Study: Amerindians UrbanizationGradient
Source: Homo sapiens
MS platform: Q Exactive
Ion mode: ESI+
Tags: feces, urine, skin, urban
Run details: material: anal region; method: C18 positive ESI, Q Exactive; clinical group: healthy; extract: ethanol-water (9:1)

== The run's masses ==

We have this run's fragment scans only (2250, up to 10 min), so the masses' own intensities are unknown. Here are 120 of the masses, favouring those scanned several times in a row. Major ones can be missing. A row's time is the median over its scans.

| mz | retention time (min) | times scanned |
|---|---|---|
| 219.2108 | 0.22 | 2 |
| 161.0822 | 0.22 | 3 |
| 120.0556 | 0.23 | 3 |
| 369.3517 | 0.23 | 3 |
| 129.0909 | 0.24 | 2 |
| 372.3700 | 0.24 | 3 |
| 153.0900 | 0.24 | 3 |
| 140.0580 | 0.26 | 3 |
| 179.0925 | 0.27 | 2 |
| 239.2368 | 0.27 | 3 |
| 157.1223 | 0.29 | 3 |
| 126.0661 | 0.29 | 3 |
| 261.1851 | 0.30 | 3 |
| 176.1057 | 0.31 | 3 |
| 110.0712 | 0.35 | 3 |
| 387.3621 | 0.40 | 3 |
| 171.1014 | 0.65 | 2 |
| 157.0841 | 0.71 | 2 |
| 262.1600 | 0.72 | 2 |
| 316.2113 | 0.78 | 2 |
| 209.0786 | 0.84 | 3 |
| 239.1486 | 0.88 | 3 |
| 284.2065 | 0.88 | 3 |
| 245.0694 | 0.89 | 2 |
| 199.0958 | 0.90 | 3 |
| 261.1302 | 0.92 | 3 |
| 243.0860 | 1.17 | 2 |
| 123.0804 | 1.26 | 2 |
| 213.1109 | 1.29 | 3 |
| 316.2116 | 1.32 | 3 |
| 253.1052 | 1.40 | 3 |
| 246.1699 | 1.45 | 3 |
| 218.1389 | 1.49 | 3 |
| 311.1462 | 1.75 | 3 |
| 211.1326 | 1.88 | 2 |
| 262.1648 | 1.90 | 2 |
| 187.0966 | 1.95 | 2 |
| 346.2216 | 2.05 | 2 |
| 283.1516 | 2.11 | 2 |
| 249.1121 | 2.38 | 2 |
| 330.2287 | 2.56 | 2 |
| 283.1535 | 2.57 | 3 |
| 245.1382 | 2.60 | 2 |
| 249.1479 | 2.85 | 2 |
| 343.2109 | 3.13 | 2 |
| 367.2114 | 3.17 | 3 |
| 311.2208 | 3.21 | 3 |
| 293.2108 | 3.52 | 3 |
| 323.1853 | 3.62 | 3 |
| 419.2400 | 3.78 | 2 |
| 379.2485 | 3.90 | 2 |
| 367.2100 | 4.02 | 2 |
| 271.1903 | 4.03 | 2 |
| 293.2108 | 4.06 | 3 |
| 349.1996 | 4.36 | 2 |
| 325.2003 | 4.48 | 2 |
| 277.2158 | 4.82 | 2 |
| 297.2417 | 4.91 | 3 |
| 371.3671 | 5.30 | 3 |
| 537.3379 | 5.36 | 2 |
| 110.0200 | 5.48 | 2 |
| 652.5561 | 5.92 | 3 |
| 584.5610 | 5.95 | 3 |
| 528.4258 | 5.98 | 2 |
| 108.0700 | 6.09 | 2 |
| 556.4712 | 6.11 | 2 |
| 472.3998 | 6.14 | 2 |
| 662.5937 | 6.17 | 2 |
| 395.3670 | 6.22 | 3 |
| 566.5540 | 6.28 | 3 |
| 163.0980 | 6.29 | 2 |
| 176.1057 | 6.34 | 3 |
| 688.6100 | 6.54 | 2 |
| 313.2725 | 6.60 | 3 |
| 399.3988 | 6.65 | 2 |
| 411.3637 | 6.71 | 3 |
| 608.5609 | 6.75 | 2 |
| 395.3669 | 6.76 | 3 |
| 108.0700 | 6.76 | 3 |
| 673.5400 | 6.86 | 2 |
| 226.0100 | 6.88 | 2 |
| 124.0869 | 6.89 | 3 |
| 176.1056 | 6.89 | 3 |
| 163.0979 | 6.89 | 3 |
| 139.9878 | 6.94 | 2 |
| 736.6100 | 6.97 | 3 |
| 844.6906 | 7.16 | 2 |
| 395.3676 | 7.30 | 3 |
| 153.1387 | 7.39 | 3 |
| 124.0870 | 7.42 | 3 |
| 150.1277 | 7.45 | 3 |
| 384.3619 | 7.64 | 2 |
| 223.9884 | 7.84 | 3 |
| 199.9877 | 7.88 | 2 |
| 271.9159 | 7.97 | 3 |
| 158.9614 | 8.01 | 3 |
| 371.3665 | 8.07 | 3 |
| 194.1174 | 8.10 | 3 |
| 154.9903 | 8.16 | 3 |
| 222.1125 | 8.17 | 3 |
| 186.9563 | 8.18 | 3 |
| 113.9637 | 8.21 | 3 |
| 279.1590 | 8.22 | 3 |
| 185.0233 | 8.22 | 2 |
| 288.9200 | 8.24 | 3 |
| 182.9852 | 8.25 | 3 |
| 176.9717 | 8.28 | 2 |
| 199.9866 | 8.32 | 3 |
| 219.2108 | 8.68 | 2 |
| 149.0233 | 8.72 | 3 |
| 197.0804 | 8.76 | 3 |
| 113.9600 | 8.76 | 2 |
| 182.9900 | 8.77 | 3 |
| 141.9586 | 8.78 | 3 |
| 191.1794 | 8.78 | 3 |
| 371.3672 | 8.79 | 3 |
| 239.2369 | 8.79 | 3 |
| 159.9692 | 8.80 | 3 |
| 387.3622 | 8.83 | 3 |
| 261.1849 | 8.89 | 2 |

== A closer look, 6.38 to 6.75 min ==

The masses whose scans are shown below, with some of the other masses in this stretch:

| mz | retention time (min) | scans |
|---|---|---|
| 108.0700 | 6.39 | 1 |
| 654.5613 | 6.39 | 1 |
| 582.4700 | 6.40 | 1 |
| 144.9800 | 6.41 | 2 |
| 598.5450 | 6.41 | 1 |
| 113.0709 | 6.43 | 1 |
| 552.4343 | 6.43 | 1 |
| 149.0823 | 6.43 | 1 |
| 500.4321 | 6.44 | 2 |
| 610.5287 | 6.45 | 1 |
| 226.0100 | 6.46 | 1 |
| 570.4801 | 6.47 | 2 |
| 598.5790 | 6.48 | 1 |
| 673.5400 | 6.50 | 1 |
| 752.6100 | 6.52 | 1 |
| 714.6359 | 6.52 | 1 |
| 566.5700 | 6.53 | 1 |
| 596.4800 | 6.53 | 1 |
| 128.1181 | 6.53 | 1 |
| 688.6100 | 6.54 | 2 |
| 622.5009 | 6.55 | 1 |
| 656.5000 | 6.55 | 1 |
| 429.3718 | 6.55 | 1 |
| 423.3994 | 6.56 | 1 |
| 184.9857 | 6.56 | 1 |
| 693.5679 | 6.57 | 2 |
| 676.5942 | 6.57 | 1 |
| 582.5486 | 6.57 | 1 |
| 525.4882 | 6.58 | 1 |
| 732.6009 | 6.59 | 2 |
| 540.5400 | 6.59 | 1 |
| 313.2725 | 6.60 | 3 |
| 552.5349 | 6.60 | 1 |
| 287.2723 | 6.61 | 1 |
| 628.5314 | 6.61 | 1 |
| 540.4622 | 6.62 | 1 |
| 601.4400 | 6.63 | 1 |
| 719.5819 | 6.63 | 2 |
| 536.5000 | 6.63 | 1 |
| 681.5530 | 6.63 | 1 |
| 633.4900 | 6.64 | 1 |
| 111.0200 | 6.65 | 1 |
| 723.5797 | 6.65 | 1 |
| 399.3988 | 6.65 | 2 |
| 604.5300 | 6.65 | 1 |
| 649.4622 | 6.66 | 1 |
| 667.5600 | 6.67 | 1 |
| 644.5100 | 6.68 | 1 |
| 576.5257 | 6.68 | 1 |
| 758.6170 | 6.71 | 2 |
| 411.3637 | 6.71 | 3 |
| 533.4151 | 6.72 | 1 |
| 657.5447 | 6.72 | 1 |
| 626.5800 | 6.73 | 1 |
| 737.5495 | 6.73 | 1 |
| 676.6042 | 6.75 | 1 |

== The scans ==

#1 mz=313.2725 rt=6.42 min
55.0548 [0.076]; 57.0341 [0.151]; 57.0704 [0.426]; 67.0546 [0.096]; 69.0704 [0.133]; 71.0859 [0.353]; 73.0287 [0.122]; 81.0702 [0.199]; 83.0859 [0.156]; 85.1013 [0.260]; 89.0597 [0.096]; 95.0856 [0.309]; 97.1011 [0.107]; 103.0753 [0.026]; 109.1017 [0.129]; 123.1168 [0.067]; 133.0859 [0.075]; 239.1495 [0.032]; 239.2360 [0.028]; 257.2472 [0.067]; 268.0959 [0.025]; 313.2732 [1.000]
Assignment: Probably MG 16:0, C19H38O4, as [M+H-H2O]+.
Peaks:
  313.2732 precursor
  257.2472 C16H33O2+ loss of C3H4O
  239.2360 C16H31O+ loss of C3H6O2
  123.1168 C9H15+
  109.1017 C8H13+
  103.0753 C5H11O2+
  97.1011 C7H13+
  95.0856 C7H11+
  85.1013 C6H13+
  83.0859 C6H11+
  81.0702 C6H9+
  73.0287 C3H5O2+
  71.0859 C5H11+
  69.0704 C5H9+
  67.0546 C5H7+
  57.0704 C4H9+
  57.0341 C3H5O+
  55.0548 C4H7+

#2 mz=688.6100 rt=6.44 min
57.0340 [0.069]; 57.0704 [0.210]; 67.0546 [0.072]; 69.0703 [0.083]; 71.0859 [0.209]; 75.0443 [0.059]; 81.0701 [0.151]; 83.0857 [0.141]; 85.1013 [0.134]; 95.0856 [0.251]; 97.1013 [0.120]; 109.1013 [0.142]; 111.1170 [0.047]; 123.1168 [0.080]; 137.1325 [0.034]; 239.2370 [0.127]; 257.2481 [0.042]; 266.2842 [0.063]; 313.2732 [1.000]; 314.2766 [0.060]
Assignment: Ion C40H82NO7+, likely [M+NH4]+ of C40H78O7; structure open. Likely class: Glycerolipids.
Possible structures for C40H78O7 [M+NH4]+ (probability):
  CCCCCCCCCCCCCCCCCC(=O)OCC(O)COCC(O)COC(=O)CCCCCCCCCCCCCCC (in silico): 0.06
  CCCCCCCCCCCCCCCCCC(=O)OCC(COC(=O)CCCCCCCCCCCCCCC)OCC(O)CO: 0.04
  CCCCCCCCCCCCCCCCCC(=O)OCC(CO)OC(CO)COC(=O)CCCCCCCCCCCCCCC: 0.04
  something else: 0.86
Peaks:
  313.2732 C19H37O3+
  266.2842 C18H36N+
  257.2481 C16H33O2+
  239.2370 C16H31O+
  123.1168 C9H15+
  111.1170 C8H15+
  109.1013 C8H13+
  97.1013 C7H13+
  95.0856 C7H11+
  85.1013 C6H13+
  83.0857 C6H11+
  81.0701 C6H9+
  75.0443 C3H7O2+
  71.0859 C5H11+
  69.0703 C5H9+
  67.0546 C5H7+
  57.0704 C4H9+
  57.0340 C3H5O+

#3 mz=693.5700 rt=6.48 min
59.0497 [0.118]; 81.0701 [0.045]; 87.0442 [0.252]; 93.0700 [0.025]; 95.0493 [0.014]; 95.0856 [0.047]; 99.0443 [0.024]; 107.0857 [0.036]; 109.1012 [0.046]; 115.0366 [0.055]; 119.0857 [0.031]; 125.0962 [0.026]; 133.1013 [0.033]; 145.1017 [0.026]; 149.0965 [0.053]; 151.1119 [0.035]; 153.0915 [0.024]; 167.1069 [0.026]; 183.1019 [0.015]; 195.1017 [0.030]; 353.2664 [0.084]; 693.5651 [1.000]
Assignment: Appears at about the same time as scan 2, and the two masses fit one molecule, C40H78O7, as [M+NH4]+ there and [M+Na]+ here. Without that clue: Low-mass fragments fit 149.0965 C10H13O+, 145.1017 C11H13+, 119.0857 C9H11+, 109.1012 C8H13+, 107.0857 C8H11+, 95.0856 C7H11+, 93.0700 C7H9+, 87.0442 C4H7O2+, 81.0701 C6H9+, 59.0497 C3H7O+.

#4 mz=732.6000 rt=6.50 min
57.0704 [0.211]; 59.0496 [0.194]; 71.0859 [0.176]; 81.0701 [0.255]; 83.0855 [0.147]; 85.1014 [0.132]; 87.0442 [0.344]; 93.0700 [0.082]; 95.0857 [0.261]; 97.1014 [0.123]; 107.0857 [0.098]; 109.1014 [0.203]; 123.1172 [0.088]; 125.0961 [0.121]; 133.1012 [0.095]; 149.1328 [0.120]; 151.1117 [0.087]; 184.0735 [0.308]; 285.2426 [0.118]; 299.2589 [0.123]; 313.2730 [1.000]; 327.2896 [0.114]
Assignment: Low-mass fragments fit 149.1328 C11H17+, 123.1172 C9H15+, 109.1014 C8H13+, 107.0857 C8H11+, 97.1014 C7H13+, 95.0857 C7H11+, 93.0700 C7H9+, 87.0442 C4H7O2+, 85.1014 C6H13+, 83.0855 C6H11+, 81.0701 C6H9+, 71.0859 C5H11+, 59.0496 C3H7O+, 57.0704 C4H9+.

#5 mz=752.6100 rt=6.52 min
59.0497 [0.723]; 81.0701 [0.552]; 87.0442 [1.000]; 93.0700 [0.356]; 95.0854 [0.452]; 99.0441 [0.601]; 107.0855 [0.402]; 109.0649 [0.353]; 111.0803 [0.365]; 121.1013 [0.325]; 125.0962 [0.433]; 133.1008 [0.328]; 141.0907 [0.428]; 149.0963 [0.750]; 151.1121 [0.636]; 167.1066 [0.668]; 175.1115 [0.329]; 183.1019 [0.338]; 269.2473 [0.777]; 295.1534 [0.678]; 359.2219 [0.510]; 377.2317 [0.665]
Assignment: Low-mass fragments fit 107.0855 C8H11+, 95.0854 C7H11+, 93.0700 C7H9+, 87.0442 C4H7O2+, 81.0701 C6H9+, 59.0497 C3H7O+.

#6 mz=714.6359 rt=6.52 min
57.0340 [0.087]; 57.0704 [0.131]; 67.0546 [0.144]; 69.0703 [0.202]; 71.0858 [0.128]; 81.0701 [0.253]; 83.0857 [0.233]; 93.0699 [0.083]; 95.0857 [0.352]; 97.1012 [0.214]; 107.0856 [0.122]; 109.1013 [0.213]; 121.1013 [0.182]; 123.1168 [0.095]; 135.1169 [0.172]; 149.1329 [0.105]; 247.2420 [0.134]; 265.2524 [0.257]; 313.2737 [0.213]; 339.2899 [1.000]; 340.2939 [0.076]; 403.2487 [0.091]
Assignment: Low-mass fragments fit 149.1329 C11H17+, 135.1169 C10H15+, 123.1168 C9H15+, 109.1013 C8H13+, 107.0856 C8H11+, 97.1012 C7H13+, 95.0857 C7H11+, 93.0699 C7H9+, 83.0857 C6H11+, 81.0701 C6H9+, 71.0858 C5H11+, 69.0703 C5H9+, 67.0546 C5H7+, 57.0704 C4H9+, 57.0340 C3H5O+. Ranked ion formulas (unconfirmed): C46H84NO4+ 0.33.

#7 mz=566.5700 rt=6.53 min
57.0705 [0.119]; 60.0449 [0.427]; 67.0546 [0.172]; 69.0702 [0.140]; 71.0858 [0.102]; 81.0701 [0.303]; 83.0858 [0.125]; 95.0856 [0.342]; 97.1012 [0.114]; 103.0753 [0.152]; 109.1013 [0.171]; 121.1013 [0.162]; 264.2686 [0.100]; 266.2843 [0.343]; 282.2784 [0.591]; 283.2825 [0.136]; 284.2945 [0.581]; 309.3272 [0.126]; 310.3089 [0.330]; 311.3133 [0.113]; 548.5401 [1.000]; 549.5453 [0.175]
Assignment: Ion formula probably C36H73N2O2+. The selected precursor is its M+1 isotope peak.

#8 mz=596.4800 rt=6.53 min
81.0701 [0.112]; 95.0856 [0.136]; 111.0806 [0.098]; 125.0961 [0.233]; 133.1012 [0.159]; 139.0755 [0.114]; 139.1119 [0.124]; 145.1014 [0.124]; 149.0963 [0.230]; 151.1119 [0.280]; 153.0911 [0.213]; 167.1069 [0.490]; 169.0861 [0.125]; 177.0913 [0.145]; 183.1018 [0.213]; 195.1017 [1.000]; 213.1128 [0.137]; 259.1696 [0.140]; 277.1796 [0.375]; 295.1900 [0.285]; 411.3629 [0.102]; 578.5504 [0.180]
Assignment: Low-mass fragments fit 145.1014 C11H13+, 95.0856 C7H11+, 81.0701 C6H9+. Ranked ion formulas (unconfirmed): C35H67NO4P+ 0.13.

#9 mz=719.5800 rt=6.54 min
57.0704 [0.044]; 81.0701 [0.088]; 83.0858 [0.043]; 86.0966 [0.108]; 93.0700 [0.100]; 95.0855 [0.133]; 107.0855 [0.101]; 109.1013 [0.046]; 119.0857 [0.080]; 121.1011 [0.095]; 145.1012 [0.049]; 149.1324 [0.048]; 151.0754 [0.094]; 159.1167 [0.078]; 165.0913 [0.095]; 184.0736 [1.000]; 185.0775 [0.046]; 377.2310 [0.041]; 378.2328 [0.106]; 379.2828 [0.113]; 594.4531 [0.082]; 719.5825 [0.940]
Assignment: Low-mass fragments fit 159.1167 C12H15+, 119.0857 C9H11+, 107.0855 C8H11+, 95.0855 C7H11+, 93.0700 C7H9+, 86.0966 C5H12N+, 81.0701 C6H9+.

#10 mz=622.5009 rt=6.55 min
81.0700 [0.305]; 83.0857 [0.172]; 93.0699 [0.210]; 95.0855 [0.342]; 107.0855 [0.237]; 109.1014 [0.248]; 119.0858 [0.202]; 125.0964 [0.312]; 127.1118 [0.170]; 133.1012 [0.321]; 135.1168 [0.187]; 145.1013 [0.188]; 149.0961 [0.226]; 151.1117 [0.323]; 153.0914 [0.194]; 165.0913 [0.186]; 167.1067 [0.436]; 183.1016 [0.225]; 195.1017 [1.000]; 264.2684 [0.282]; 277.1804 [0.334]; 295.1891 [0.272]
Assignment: Low-mass fragments fit 145.1013 C11H13+, 135.1168 C10H15+, 119.0858 C9H11+, 109.1014 C8H13+, 107.0855 C8H11+, 95.0855 C7H11+, 93.0699 C7H9+, 83.0857 C6H11+, 81.0700 C6H9+. Ranked ion formulas (unconfirmed): C37H68NO6+ 0.30.

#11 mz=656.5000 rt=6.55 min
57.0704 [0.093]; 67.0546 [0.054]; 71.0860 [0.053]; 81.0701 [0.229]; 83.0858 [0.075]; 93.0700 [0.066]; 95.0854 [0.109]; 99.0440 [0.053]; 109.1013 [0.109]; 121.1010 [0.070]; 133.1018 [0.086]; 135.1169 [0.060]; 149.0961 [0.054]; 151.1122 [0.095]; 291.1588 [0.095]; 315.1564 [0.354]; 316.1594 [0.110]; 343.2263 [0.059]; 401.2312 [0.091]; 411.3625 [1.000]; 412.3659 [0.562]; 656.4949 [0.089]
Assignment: Low-mass fragments fit 135.1169 C10H15+, 109.1013 C8H13+, 95.0854 C7H11+, 93.0700 C7H9+, 83.0858 C6H11+, 81.0701 C6H9+, 71.0860 C5H11+, 67.0546 C5H7+, 57.0704 C4H9+.

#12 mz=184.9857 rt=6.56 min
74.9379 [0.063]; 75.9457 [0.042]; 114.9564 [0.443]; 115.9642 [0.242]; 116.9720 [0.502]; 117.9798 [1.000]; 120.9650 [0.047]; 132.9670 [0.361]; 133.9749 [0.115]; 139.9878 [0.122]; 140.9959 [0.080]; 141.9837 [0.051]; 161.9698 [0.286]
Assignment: Likely inorganic or metal-containing ion.

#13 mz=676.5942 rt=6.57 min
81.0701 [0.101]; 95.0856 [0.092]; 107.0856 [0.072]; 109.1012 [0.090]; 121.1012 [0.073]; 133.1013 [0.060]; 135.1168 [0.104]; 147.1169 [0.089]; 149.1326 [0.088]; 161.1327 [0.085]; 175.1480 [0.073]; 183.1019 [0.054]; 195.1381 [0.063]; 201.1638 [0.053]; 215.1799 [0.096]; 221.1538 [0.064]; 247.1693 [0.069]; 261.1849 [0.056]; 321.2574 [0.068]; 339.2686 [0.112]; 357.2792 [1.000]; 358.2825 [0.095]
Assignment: Low-mass fragments fit 161.1327 C12H17+, 149.1326 C11H17+, 147.1169 C11H15+, 135.1168 C10H15+, 109.1012 C8H13+, 107.0856 C8H11+, 95.0856 C7H11+, 81.0701 C6H9+.

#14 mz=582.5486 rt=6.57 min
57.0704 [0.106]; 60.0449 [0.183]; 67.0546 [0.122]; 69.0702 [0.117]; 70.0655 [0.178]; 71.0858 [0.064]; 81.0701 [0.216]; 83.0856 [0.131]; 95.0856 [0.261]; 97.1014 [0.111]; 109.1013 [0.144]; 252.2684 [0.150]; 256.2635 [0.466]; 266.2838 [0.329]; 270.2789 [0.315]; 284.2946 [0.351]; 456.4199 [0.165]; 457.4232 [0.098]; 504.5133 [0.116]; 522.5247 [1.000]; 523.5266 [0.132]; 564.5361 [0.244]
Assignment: Ion C36H72NO4+, likely [M+H]+ of C36H71NO4; structure open. This scan alone may not settle the call.
Peaks:
  564.5361 C36H70NO3+ loss of H2O
  522.5247 C34H68NO2+ loss of C2H4O2
  504.5133 C34H66NO+ loss of C2H6O3
  457.4232 C28H57O4+
  284.2946 C18H38NO+
  270.2789 C17H36NO+
  266.2838 C18H36N+
  256.2635 C16H34NO+
  252.2684 C17H34N+
  109.1013 C8H13+
  97.1014 C7H13+
  95.0856 C7H11+
  83.0856 C6H11+
  81.0701 C6H9+
  71.0858 C5H11+
  70.0655 C4H8N+
  69.0702 C5H9+
  67.0546 C5H7+
  60.0449 C2H6NO+
  57.0704 C4H9+

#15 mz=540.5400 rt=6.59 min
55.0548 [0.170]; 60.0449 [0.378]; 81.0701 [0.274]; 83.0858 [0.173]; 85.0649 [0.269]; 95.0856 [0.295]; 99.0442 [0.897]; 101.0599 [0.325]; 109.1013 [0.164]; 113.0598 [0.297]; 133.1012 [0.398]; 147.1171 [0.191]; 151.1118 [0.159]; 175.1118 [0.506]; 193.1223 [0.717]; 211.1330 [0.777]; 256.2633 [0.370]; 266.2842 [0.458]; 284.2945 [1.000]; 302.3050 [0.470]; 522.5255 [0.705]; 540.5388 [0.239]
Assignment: Low-mass fragments fit 147.1171 C11H15+, 109.1013 C8H13+, 95.0856 C7H11+, 83.0858 C6H11+, 81.0701 C6H9+, 60.0449 C2H6NO+, 55.0548 C4H7+.

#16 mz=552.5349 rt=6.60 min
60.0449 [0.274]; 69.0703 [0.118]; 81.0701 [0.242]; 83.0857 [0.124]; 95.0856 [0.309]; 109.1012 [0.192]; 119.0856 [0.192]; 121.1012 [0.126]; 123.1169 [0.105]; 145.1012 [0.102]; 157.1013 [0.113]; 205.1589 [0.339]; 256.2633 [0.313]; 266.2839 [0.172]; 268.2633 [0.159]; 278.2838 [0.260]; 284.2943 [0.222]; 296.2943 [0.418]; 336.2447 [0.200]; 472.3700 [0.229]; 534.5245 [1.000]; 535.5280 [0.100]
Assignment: Ion C35H70NO3+, likely [M+H]+ of C35H69NO3; structure open.
Peaks:
  534.5245 C35H68NO2+ loss of H2O
  296.2943 C19H38NO+
  284.2943 C18H38NO+
  278.2838 C19H36N+
  268.2633 C17H34NO+
  266.2839 C18H36N+
  256.2633 C16H34NO+
  205.1589 C14H21O+
  157.1013 C12H13+
  145.1012 C11H13+
  123.1169 C9H15+
  119.0856 C9H11+
  109.1012 C8H13+
  95.0856 C7H11+
  83.0857 C6H11+
  81.0701 C6H9+
  69.0703 C5H9+
  60.0449 C2H6NO+

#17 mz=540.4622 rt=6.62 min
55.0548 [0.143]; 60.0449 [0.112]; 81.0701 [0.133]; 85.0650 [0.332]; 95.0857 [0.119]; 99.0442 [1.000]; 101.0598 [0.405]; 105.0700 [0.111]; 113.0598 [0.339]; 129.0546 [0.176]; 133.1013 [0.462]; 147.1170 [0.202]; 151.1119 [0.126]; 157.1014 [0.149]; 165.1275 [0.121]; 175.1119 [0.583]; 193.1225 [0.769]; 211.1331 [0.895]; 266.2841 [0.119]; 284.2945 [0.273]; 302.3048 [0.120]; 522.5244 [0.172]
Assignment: Ion formula probably C32H62NO5+.
Peaks:
  302.3048 C18H40NO2+
  284.2945 C18H38NO+
  266.2841 C18H36N+
  211.1331 C12H19O3+
  193.1225 C12H17O2+
  175.1119 C12H15O+
  165.1275 C11H17O+
  157.1014 C12H13+
  151.1119 C10H15O+
  147.1170 C11H15+
  129.0546 C6H9O3+
  113.0598 C6H9O2+
  105.0700 C8H9+
  101.0598 C5H9O2+
  99.0442 C5H7O2+
  95.0857 C7H11+
  85.0650 C5H9O+
  81.0701 C6H9+
  55.0548 C4H7+

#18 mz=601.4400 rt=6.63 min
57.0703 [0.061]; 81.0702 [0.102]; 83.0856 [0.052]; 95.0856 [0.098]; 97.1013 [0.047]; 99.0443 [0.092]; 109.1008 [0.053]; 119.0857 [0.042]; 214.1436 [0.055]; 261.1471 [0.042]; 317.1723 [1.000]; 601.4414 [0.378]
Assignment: Ion formula probably C35H62NaO6+. Another ion of the same compound would help confirm this.
Peaks:
  601.4414 precursor
  317.1723 C17H26NaO4+
  119.0857 C9H11+
  109.1008 C8H13+
  99.0443 C5H7O2+
  97.1013 C7H13+
  95.0856 C7H11+
  83.0856 C6H11+
  81.0702 C6H9+
  57.0703 C4H9+

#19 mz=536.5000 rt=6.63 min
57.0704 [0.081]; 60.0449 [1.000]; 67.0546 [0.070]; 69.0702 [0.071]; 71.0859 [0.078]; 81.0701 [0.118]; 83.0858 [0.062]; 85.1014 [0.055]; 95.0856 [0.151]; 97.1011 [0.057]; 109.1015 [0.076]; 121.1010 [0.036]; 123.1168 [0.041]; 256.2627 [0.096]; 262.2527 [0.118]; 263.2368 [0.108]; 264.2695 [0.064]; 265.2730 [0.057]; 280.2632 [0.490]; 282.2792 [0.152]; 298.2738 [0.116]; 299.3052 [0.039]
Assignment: Composition C34H66NO3+; not identified further.
Peaks:
  298.2738 C18H36NO2+
  282.2792 C18H36NO+
  280.2632 C18H34NO+
  264.2695 C18H34N+
  263.2368 C18H31O+
  262.2527 C18H32N+
  256.2627 C16H34NO+
  123.1168 C9H15+
  109.1015 C8H13+
  97.1011 C7H13+
  95.0856 C7H11+
  85.1014 C6H13+
  83.0858 C6H11+
  81.0701 C6H9+
  71.0859 C5H11+
  69.0702 C5H9+
  67.0546 C5H7+
  60.0449 C2H6NO+
  57.0704 C4H9+

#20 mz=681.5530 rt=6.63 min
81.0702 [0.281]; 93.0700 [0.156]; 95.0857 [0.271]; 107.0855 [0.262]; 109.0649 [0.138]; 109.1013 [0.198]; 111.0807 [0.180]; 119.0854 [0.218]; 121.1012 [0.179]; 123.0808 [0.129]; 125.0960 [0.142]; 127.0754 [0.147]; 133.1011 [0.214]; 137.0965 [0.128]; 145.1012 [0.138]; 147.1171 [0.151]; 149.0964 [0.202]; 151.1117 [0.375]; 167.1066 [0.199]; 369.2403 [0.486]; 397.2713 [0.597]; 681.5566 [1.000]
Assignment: Low-mass fragments fit 147.1171 C11H15+, 145.1012 C11H13+, 137.0965 C9H13O+, 119.0854 C9H11+, 109.1013 C8H13+, 107.0855 C8H11+, 95.0857 C7H11+, 93.0700 C7H9+, 81.0702 C6H9+.

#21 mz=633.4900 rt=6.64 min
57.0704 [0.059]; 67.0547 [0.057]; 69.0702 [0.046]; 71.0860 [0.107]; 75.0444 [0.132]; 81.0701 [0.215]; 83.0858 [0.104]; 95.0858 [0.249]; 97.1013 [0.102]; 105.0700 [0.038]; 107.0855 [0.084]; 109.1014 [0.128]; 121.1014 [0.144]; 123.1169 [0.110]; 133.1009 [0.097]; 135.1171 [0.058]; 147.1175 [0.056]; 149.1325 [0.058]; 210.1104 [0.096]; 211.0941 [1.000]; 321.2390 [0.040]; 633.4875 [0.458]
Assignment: Low-mass fragments fit 149.1325 C11H17+, 147.1175 C11H15+, 135.1171 C10H15+, 123.1169 C9H15+, 109.1014 C8H13+, 107.0855 C8H11+, 97.1013 C7H13+, 95.0858 C7H11+, 83.0858 C6H11+, 81.0701 C6H9+, 75.0444 C3H7O2+, 71.0860 C5H11+, 67.0547 C5H7+, 57.0704 C4H9+.

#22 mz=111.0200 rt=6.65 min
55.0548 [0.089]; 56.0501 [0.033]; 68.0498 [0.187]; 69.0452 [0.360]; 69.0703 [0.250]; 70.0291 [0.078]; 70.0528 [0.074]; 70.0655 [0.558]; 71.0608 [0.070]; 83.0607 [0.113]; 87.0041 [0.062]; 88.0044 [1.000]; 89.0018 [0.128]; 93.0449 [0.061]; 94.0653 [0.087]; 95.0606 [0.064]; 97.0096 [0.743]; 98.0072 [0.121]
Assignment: No confident match or formula.

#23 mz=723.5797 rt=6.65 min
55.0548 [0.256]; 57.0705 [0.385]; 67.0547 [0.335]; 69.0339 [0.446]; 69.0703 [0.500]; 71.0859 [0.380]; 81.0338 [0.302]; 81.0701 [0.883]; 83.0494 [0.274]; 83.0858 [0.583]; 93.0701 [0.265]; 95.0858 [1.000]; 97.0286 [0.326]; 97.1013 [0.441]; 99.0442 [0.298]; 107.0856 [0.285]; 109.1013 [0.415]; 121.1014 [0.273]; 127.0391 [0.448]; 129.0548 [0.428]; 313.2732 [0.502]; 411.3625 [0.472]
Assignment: Low-mass fragments fit 109.1013 C8H13+, 107.0856 C8H11+, 97.1013 C7H13+, 95.0858 C7H11+, 93.0701 C7H9+, 83.0858 C6H11+, 81.0701 C6H9+, 81.0338 C5H5O+, 71.0859 C5H11+, 69.0703 C5H9+, 69.0339 C4H5O+, 67.0547 C5H7+, 57.0705 C4H9+, 55.0548 C4H7+.

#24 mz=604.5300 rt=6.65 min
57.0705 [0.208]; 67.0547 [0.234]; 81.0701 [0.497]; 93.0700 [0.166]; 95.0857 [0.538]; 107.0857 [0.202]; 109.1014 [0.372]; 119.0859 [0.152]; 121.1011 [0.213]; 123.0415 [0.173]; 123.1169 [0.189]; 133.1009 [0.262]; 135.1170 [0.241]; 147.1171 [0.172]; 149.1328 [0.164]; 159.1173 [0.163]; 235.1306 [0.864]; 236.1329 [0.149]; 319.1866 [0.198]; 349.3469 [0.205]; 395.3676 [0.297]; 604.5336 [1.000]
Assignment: Elutes with scan 14, and together they fit one molecule, C36H71NO4, as [M+H]+ there and [M+Na]+ here. Without that clue: Ion formula probably C38H70NO4+.
Peaks:
  604.5336 precursor
  349.3469 C24H45O+
  159.1173 C12H15+
  149.1328 C11H17+
  147.1171 C11H15+
  135.1170 C10H15+
  123.1169 C9H15+
  119.0859 C9H11+
  109.1014 C8H13+
  107.0857 C8H11+
  95.0857 C7H11+
  93.0700 C7H9+
  81.0701 C6H9+
  67.0547 C5H7+
  57.0705 C4H9+

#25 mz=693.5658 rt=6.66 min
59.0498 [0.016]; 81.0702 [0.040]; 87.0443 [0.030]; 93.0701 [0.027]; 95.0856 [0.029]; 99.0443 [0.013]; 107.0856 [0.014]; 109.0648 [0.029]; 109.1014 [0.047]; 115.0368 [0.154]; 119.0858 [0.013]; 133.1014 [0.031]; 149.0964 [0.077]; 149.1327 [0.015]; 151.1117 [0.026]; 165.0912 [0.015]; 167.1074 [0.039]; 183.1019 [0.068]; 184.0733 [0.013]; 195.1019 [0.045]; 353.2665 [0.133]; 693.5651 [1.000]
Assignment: This mass peaks at the same time as that of scan 2, and the two masses fit one molecule, C40H78O7, as [M+NH4]+ there and [M+Na]+ here. So this ion is probably C40H78NaO7+.
Peaks:
  693.5651 precursor
  353.2665 C19H38NaO4+
  195.1019 C11H15O3+
  183.1019 C10H15O3+
  167.1074 C10H15O2+
  165.0912 C10H13O2+
  151.1117 C10H15O+
  149.1327 C11H17+
  149.0964 C10H13O+
  119.0858 C9H11+
  115.0368 C3H8NaO3+
  109.1014 C8H13+
  109.0648 C7H9O+
  107.0856 C8H11+
  99.0443 C5H7O2+
  95.0856 C7H11+
  93.0701 C7H9+
  87.0443 C4H7O2+
  81.0702 C6H9+
  59.0498 C3H7O+

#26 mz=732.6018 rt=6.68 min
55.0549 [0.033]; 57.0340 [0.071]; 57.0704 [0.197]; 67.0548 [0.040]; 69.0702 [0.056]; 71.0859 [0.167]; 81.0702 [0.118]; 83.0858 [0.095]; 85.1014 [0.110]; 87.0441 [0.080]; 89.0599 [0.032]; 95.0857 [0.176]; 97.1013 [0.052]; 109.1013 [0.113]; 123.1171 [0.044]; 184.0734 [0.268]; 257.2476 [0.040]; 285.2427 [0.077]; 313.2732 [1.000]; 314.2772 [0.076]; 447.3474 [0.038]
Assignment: Low-mass fragments fit 109.1013 C8H13+, 97.1013 C7H13+, 95.0857 C7H11+, 87.0441 C4H7O2+, 85.1014 C6H13+, 83.0858 C6H11+, 81.0702 C6H9+, 71.0859 C5H11+, 69.0702 C5H9+, 57.0704 C4H9+, 57.0340 C3H5O+. Ranked ion formulas (unconfirmed): C41H82NO9+ 0.31.

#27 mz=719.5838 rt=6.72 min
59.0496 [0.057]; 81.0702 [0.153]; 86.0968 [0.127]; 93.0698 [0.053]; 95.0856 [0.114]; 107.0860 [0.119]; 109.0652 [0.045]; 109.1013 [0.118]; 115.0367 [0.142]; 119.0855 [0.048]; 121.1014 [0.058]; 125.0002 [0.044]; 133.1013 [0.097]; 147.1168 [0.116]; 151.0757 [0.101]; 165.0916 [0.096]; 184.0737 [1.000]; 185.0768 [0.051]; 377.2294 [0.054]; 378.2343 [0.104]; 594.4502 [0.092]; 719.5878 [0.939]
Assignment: Low-mass fragments fit 147.1168 C11H15+, 109.1013 C8H13+, 107.0860 C8H11+, 95.0856 C7H11+, 93.0698 C7H9+, 86.0968 C5H12N+, 81.0702 C6H9+, 59.0496 C3H7O+.

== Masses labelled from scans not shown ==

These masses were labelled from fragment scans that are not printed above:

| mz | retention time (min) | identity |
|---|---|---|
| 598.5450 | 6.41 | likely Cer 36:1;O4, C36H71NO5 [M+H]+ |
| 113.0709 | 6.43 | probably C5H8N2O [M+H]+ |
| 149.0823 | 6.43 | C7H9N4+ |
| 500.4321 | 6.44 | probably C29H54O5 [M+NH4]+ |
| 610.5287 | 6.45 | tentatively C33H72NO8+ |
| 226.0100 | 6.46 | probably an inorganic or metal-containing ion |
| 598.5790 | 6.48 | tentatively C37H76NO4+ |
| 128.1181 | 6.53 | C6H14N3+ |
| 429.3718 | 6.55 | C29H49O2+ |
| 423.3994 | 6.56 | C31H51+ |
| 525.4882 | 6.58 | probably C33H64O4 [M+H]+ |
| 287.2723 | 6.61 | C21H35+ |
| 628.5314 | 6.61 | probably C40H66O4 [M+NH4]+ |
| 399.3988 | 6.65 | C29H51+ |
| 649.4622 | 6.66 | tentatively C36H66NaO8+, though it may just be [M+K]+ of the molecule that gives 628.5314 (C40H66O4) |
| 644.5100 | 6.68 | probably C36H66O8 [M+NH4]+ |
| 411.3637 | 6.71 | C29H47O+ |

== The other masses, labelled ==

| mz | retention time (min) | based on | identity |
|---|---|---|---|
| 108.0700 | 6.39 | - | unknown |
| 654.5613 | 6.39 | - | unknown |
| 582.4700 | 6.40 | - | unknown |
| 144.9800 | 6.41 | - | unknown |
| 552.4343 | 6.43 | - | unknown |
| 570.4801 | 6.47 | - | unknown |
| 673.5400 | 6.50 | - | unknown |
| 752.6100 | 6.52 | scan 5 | unknown |
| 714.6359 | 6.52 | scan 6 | unknown |
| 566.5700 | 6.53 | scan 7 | perhaps an isotope peak of C36H73N2O2+ |
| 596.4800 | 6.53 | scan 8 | unknown |
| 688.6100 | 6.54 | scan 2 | probably C40H78O7 [M+NH4]+ |
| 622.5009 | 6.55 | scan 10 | unknown |
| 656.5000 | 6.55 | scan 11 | unknown |
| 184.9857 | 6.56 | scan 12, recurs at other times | probably an inorganic or metal-containing ion (perhaps background, or a peak's tail) |
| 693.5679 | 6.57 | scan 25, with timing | probably [M+Na]+ of the molecule that gives 688.6100 (C40H78O7) |
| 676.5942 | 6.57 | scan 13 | unknown |
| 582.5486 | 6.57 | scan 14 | probably C36H71NO4 [M+H]+ |
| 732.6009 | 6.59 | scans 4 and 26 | unknown |
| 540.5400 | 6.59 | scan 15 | unknown |
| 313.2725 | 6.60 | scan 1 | likely MG 16:0, C19H38O4 [M+H-H2O]+ |
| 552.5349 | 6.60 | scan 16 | probably C35H69NO3 [M+H]+ |
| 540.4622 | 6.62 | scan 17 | tentatively C32H62NO5+ |
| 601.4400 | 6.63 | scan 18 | tentatively C35H62NaO6+ |
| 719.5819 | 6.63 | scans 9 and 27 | unknown |
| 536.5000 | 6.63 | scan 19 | C34H66NO3+ |
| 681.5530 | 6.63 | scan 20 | unknown |
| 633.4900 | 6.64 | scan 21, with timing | probably [M+Na]+ of the molecule that gives 628.5314 (C40H66O4) |
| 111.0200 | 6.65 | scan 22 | unknown |
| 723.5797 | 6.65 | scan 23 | unknown |
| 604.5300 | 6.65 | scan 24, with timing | tentatively C38H70NO4+, though it may just be [M+Na]+ of the molecule that gives 582.5486 (C36H71NO4) |
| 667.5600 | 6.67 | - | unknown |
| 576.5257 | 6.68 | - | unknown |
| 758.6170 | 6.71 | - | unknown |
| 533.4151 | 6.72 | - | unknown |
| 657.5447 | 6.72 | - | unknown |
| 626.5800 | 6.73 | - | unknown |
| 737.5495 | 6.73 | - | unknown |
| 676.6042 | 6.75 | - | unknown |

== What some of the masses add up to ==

- At 6.54 min, 2 masses probably come from one molecule, C40H78O7: 688.6100 [M+NH4]+ and 693.5679 [M+Na]+.
- At 6.61 min, 2 masses probably come from one molecule, C40H66O4: 628.5314 [M+NH4]+ and 633.4900 [M+Na]+.